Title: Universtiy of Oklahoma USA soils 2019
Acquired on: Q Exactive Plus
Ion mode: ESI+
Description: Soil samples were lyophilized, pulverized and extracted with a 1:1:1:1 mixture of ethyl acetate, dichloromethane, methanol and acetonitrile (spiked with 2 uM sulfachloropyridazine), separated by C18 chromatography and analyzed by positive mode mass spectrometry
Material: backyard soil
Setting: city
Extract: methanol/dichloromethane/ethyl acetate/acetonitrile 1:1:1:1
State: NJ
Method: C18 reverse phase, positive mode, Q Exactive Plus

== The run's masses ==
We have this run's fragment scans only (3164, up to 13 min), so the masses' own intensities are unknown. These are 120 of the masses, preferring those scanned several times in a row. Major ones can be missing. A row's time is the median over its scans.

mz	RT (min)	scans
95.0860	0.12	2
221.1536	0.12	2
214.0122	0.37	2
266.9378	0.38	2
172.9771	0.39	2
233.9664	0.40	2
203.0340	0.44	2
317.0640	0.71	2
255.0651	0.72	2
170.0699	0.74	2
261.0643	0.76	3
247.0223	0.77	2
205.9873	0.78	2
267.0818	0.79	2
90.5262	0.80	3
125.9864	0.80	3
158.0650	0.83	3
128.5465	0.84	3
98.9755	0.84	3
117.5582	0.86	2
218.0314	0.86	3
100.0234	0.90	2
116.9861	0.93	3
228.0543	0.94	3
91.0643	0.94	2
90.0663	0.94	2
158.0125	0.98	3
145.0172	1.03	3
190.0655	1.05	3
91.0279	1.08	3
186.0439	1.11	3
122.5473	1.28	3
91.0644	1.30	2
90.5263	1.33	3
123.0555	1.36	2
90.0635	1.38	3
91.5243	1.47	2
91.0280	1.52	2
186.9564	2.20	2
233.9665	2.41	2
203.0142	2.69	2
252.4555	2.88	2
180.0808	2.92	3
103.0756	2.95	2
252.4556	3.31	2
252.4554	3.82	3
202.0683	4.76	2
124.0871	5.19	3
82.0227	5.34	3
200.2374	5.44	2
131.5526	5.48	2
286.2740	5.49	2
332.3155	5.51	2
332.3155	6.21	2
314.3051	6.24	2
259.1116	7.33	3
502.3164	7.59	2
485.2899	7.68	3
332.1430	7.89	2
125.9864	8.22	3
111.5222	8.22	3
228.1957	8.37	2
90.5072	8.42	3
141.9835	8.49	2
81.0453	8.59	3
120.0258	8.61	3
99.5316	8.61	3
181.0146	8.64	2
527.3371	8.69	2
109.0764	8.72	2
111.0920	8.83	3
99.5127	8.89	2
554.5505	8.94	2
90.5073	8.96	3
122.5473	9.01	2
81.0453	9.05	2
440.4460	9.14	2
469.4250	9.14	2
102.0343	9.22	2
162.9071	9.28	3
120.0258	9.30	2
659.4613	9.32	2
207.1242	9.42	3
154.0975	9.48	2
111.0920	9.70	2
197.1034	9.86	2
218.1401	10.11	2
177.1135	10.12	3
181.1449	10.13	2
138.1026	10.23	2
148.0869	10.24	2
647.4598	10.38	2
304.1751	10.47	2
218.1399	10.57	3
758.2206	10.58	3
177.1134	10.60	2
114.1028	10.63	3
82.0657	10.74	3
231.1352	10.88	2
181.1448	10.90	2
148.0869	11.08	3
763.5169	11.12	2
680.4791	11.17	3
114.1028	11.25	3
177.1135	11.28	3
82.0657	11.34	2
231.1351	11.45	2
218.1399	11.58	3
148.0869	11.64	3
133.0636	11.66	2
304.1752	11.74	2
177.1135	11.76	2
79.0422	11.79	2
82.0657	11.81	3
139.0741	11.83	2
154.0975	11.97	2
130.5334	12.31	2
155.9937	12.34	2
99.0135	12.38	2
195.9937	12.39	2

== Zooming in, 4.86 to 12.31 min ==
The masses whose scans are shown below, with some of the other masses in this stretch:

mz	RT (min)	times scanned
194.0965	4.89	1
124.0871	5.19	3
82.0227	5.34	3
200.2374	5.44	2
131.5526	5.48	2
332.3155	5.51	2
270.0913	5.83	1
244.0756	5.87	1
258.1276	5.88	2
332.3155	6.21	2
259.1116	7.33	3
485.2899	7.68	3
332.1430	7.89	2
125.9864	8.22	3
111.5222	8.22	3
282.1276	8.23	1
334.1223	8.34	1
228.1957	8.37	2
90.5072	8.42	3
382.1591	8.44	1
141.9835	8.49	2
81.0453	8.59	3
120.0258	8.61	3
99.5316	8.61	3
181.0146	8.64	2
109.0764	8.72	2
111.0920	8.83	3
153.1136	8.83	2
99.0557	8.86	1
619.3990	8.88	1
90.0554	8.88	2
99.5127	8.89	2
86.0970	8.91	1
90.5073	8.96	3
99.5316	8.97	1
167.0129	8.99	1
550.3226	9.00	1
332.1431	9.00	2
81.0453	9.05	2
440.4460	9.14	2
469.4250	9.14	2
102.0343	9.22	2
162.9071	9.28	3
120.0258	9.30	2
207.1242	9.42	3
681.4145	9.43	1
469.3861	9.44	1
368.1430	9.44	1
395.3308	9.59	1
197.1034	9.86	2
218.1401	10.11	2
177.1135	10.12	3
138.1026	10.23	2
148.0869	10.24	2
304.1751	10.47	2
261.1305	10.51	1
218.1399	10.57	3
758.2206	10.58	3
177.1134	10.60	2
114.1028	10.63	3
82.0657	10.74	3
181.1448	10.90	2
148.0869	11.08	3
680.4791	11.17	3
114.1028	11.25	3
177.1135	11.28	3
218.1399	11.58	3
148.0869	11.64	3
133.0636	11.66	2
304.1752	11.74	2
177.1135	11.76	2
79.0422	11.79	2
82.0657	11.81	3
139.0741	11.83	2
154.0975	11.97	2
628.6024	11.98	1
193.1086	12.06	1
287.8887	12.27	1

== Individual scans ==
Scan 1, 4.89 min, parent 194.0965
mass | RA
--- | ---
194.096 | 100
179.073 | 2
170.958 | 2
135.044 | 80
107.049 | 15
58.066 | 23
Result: Fragments with one fitting formula: 58.066 C3H8N+.

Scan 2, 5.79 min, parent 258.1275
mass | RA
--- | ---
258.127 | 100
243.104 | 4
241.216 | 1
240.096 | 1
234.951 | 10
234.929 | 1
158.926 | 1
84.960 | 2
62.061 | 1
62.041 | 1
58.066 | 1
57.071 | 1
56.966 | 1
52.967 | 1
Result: Fragments with one fitting formula: 62.061 C2H8NO+, 58.066 C3H8N+, 57.071 C4H9+.

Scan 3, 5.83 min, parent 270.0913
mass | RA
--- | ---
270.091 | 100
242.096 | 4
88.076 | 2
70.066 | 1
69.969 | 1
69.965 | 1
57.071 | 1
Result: Precursor loses CO to 242.096. Fragments with one fitting formula: 88.076 C4H10NO+, 70.066 C4H8N+, 57.071 C4H9+. Often a marker: 70.066 (proline immonium); isomers are possible.

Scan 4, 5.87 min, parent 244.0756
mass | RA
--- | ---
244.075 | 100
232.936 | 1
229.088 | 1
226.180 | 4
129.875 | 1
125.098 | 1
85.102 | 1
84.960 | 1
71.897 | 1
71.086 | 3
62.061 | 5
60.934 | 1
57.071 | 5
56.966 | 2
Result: Fragments with one fitting formula: 85.102 C6H13+, 71.086 C5H11+, 62.061 C2H8NO+, 57.071 C4H9+.

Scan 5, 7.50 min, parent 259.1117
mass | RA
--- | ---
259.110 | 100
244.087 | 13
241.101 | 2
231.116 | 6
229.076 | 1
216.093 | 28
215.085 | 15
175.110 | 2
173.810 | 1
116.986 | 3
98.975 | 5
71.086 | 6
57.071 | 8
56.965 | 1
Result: Tentative formulas, best first: C11H19N2O3S+, score 0.29. Fragments with one fitting formula: 71.086 C5H11+, 57.071 C4H9+.

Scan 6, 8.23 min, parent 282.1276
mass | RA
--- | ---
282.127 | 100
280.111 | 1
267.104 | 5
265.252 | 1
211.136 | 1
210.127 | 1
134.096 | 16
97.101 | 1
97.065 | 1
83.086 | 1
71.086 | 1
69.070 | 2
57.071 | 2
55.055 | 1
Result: Tentative formulas, best first: C21H16N+, score 0.63; C13H20N3O2S+, score 0.37. Fragments with one fitting formula: 134.096 C9H12N+, 83.086 C6H11+, 69.070 C5H9+, 57.071 C4H9+.

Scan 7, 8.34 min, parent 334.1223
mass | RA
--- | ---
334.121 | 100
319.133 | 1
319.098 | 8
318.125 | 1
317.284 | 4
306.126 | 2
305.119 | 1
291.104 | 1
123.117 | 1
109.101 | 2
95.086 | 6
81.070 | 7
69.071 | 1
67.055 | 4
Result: Tentative formulas, best first: C16H20N3O3S+, score 0.74. The first would be C16H19N3O3S as [M+H]+. Assuming C16H20N3O3S+: fragment formulas: 123.117 C9H15+, 109.101 C8H13+, 95.086 C7H11+, 81.070 C6H9+, 69.071 C5H9+, 67.055 C5H7+.

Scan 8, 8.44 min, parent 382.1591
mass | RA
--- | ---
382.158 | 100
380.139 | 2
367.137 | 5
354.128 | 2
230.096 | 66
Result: Tentatively 6-(4-phenylphenyl)naphtho[2,1-f]quinoline, c1ccc(-c2ccc(-c3cc4c5cccnc5ccc4c4ccccc34)cc2)cc1 or a related isomer (C29H19N, [M+H]+).
Fragment ions: m/z 382.158 C29H20N+ (precursor); m/z 230.096 C17H12N+
Candidates for C29H19N [M+H]+, with the chance of each: 6-(4-phenylphenyl)naphtho[2,1-f]quinoline, c1ccc(-c2ccc(-c3cc4c5cccnc5ccc4c4ccccc34)cc2)cc1 (0.34); c1ccc2c(c1)-c1ccccc1C1c3cnc4ccccc4c3-c3ccccc3C21 (0.20); 6-(3-phenylphenyl)naphtho[2,1-f]quinoline, c1ccc(-c2cccc(-c3cc4c5cccnc5ccc4c4ccccc34)c2)cc1 (0.17); something else (0.29)

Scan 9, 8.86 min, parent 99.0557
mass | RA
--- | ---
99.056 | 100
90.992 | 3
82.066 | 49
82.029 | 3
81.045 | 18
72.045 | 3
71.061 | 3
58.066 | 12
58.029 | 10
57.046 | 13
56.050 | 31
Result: C4H7N2O+; most likely C4H6N2O as [M+H]+. No structure assigned.
Fragment ions: m/z 99.056 C4H7N2O+ (precursor); m/z 82.029 C4H4NO+; m/z 81.045 C4H5N2+; m/z 72.045 C3H6NO+; m/z 71.061 C3H7N2+; m/z 58.029 C2H4NO+; m/z 57.046 C2H5N2+; m/z 56.050 C3H6N+

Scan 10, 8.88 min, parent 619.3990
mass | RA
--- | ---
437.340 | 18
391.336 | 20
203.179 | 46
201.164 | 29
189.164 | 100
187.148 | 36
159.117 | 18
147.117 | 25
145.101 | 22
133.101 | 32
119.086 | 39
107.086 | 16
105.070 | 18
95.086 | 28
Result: Tentative composition C39H55O6+. Likely class: Prenol lipids.
Fragment ions: m/z 391.336 C29H43+; m/z 203.179 C15H23+; m/z 201.164 C15H21+; m/z 189.164 C14H21+; m/z 187.148 C14H19+; m/z 159.117 C12H15+; m/z 147.117 C11H15+; m/z 145.101 C11H13+; m/z 133.101 C10H13+; m/z 119.086 C9H11+; m/z 107.086 C8H11+; m/z 105.070 C8H9+; m/z 95.086 C7H11+

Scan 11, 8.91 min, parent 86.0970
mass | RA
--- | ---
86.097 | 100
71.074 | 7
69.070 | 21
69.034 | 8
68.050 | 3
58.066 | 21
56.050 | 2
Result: C5H12N+; most likely C5H11N as [M+H]+. No structure assigned.
Fragment ions: m/z 86.097 C5H12N+ (precursor); m/z 69.070 C5H9+; m/z 58.066 C3H8N+; m/z 56.050 C3H6N+
Candidates for C5H11N [M+H]+, with the chance of each: Piperidine, C1CCNCC1 (0.40); 3-methylbutan-1-imine, CC(C)CC=N (0.10); 2-methylbutan-1-imine, CCC(C)C=N (0.04); something else (0.46)

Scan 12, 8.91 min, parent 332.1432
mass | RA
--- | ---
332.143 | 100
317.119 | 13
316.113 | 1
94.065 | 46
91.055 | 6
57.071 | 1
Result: Tentative formulas, best first: C17H22N3O2S+, score 0.51; C25H18N+, score 0.48. The first would be C17H21N3O2S as [M+H]+. Assuming C17H22N3O2S+: assigned product ions: 94.065 C6H8N+, 91.055 C7H7+.

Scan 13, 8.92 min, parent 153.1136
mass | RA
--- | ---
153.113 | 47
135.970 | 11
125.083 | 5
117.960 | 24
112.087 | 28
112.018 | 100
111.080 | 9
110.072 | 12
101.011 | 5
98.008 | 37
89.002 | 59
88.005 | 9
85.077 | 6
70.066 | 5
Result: Tentative composition C7H13N4+. Much of the strong signal is not assigned to this ion.

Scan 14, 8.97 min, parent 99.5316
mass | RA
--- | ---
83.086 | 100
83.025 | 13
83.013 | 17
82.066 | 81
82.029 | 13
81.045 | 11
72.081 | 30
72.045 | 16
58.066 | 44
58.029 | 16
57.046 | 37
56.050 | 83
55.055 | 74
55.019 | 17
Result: No annotation.

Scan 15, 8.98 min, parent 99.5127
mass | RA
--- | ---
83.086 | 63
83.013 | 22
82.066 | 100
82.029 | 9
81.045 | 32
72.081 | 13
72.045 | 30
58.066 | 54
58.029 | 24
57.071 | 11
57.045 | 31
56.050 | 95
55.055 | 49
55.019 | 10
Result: No annotation.

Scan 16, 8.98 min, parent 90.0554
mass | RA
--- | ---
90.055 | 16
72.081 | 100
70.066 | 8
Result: The ion is C3H8NO2+. Much of the strong signal is not assigned to this ion.

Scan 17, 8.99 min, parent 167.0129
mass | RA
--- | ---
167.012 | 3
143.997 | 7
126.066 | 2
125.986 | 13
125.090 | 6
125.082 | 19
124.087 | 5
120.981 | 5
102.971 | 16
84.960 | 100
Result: Likely inorganic or metal-containing ion.

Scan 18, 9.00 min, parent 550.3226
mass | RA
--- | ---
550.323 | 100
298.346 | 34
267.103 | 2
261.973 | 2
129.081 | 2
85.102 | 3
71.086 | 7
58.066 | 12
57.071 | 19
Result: Fragments with one fitting formula: 85.102 C6H13+, 71.086 C5H11+, 58.066 C3H8N+, 57.071 C4H9+.

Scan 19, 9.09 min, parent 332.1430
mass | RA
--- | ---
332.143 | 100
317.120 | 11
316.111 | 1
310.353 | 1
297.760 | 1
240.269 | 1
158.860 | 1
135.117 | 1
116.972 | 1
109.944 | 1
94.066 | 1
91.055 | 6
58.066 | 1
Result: Tentative formulas, best first: C17H22N3O2S+, score 0.75; C11H23N3NaO7+, score 0.19. The first would be C17H21N3O2S as [M+H]+. Assuming C17H22N3O2S+: peaks explained: 316.111 C16H18N3O2S+, 135.117 C10H15+, 94.066 C6H8N+, 91.055 C7H7+, 58.066 C3H8N+.

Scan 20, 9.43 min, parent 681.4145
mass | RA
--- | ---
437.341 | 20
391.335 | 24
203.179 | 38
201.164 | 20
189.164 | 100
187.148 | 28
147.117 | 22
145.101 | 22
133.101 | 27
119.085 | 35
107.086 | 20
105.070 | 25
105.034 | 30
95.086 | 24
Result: Tentative composition C44H57O6+.
Fragment ions: m/z 437.341 C30H45O2+; m/z 391.335 C29H43+; m/z 203.179 C15H23+; m/z 201.164 C15H21+; m/z 189.164 C14H21+; m/z 187.148 C14H19+; m/z 147.117 C11H15+; m/z 145.101 C11H13+; m/z 133.101 C10H13+; m/z 119.085 C9H11+; m/z 107.086 C8H11+; m/z 105.070 C8H9+; m/z 105.034 C7H5O+; m/z 95.086 C7H11+
Candidates for C44H56O6 [M+H]+, with the chance of each: CC1(C)CCC2(C(=O)O)CCC3(C)C(=CCC4C5(C)CC(OC(=O)c6ccccc6)C(OC(=O)c6ccccc6)C(C)(C)C5CCC43C)C2C1 (0.14); CC1(C)CCC2(C(=O)O)CCC3(C)C(=CCC4C5(C)CCC(OC(=O)c6ccccc6)C(C)(COC(=O)c6ccccc6)C5CCC43C)C2C1 (0.05); something else (0.81)

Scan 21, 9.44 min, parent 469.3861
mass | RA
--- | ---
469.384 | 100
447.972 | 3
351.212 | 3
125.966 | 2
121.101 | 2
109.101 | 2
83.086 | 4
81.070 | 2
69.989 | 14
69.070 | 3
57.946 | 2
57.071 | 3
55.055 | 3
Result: Fragments with one fitting formula: 121.101 C9H13+, 109.101 C8H13+, 83.086 C6H11+, 81.070 C6H9+, 69.070 C5H9+, 57.071 C4H9+, 55.055 C4H7+.

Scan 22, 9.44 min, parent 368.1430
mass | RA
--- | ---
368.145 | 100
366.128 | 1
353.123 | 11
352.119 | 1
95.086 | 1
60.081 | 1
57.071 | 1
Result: Fragments with one fitting formula: 60.081 C3H10N+, 57.071 C4H9+.

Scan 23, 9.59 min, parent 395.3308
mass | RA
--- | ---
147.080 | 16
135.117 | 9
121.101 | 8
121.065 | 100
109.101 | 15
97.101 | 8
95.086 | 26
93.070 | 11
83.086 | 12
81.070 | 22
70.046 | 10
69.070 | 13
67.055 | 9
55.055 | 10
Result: C28H43O+; most likely C28H42O as [M+H]+. No structure assigned.
Fragment ions: m/z 147.080 C10H11O+; m/z 135.117 C10H15+; m/z 121.101 C9H13+; m/z 121.065 C8H9O+; m/z 109.101 C8H13+; m/z 97.101 C7H13+; m/z 95.086 C7H11+; m/z 93.070 C7H9+; m/z 83.086 C6H11+; m/z 81.070 C6H9+; m/z 69.070 C5H9+; m/z 67.055 C5H7+; m/z 55.055 C4H7+
Candidates for C28H42O [M+H]+, with the chance of each: 24-methylenecholesta-1,4-dien-3-one, C=C(CCC(C)C1CCC2C3CCC4=CC(=O)C=CC4(C)C3CCC12C)C(C)C (0.18); something else (0.82)

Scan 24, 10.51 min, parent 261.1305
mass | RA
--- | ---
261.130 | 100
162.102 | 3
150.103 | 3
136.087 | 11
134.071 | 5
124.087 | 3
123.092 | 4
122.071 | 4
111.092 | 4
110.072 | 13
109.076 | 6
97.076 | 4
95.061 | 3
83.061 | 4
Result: Tentative formulas, best first: C8H17N6O4+, score 0.12. Fragments with one fitting formula: 150.103 C8H12N3+, 136.087 C7H10N3+, 134.071 C7H8N3+, 124.087 C6H10N3+, 122.071 C6H8N3+, 111.092 C6H11N2+, 109.076 C6H9N2+, 97.076 C5H9N2+.

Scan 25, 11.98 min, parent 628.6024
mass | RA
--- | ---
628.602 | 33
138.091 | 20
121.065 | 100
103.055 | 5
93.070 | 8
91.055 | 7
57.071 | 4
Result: The ion is C42H78NO2+. Likely class: Phenols.
Fragment ions: m/z 628.602 C42H78NO2+ (precursor); m/z 138.091 C8H12NO+; m/z 121.065 C8H9O+; m/z 103.055 C8H7+; m/z 93.070 C7H9+; m/z 91.055 C7H7+; m/z 57.071 C4H9+

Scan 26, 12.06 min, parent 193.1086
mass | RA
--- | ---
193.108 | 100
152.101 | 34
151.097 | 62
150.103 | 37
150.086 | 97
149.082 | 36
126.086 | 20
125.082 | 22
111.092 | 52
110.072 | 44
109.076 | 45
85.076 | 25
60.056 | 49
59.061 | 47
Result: Tentative composition C9H13N4O+. A better scan would help confirm this.
Fragment ions: m/z 193.108 C9H13N4O+ (precursor); m/z 151.097 C7H11N4+; m/z 150.103 C8H12N3+; m/z 149.082 C7H9N4+; m/z 125.082 C5H9N4+; m/z 111.092 C6H11N2+; m/z 110.072 C5H8N3+; m/z 109.076 C6H9N2+; m/z 85.076 C4H9N2+; m/z 59.061 C2H7N2+

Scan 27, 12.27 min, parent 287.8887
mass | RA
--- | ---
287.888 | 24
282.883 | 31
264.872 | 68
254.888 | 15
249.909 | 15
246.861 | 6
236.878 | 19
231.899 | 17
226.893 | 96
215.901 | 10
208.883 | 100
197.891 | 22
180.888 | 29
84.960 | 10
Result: Likely inorganic or metal-containing ion.

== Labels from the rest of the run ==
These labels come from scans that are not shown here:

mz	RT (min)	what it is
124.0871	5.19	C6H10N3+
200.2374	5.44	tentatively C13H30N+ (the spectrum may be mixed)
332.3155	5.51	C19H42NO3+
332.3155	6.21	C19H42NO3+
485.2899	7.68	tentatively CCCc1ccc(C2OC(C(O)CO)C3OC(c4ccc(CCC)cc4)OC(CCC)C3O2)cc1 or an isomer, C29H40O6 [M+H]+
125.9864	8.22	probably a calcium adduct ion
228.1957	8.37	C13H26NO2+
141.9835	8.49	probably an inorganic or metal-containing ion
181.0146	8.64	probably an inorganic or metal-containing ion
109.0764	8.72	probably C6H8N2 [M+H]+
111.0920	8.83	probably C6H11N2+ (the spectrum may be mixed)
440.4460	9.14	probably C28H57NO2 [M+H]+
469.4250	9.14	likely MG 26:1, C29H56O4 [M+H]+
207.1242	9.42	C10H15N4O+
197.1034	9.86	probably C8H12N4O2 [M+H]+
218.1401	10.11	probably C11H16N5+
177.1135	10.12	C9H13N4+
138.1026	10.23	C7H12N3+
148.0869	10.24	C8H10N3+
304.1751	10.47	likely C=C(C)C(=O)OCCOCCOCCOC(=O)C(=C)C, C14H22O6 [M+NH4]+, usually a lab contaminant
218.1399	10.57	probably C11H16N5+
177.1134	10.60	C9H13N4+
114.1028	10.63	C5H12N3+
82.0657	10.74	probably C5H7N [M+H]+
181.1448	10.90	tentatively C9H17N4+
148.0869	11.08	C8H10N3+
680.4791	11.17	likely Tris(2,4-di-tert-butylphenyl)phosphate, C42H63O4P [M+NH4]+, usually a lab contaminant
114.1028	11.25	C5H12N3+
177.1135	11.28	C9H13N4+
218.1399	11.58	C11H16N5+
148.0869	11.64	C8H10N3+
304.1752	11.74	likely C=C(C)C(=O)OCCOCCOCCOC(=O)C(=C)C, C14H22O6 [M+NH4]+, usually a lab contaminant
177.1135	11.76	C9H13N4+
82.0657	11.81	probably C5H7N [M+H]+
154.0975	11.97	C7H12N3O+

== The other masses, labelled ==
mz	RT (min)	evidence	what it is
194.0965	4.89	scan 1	unassigned
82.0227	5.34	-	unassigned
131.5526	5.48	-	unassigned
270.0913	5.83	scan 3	unassigned
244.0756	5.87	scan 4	unassigned
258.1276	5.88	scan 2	unassigned
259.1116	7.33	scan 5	unassigned
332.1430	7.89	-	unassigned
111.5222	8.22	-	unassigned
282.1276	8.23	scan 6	unassigned
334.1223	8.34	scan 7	unassigned
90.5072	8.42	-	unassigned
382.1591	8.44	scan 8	tentatively 6-(4-phenylphenyl)naphtho[2,1-f]quinoline or an isomer, C29H19N [M+H]+
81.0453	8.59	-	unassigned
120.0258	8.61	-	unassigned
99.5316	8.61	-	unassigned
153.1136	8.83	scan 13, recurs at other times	tentatively C7H13N4+ (the spectrum may be mixed) (perhaps background, or a peak's tail)
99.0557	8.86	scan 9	probably C4H6N2O [M+H]+
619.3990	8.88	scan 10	tentatively C39H55O6+
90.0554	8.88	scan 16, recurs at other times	probably C3H8NO2+ (the spectrum may be mixed) (perhaps background, or a peak's tail)
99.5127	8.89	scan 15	unassigned
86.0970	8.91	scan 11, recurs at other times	probably C5H11N [M+H]+ (perhaps background, or a peak's tail)
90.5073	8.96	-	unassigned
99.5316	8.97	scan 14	unassigned
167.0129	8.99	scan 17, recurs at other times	probably an inorganic or metal-containing ion (perhaps background, or a peak's tail)
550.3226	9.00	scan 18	unassigned
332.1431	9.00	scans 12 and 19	unassigned
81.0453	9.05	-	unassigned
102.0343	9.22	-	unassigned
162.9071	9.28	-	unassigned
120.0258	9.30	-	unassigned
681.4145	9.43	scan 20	tentatively C44H57O6+
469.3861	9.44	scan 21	unassigned
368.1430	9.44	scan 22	unassigned
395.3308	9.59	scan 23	probably C28H42O [M+H]+
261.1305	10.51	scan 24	unassigned
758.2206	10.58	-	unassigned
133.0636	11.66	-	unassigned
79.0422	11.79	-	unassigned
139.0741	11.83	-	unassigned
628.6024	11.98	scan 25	C42H78NO2+
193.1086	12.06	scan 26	tentatively C9H13N4O+
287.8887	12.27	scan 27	probably an inorganic or metal-containing ion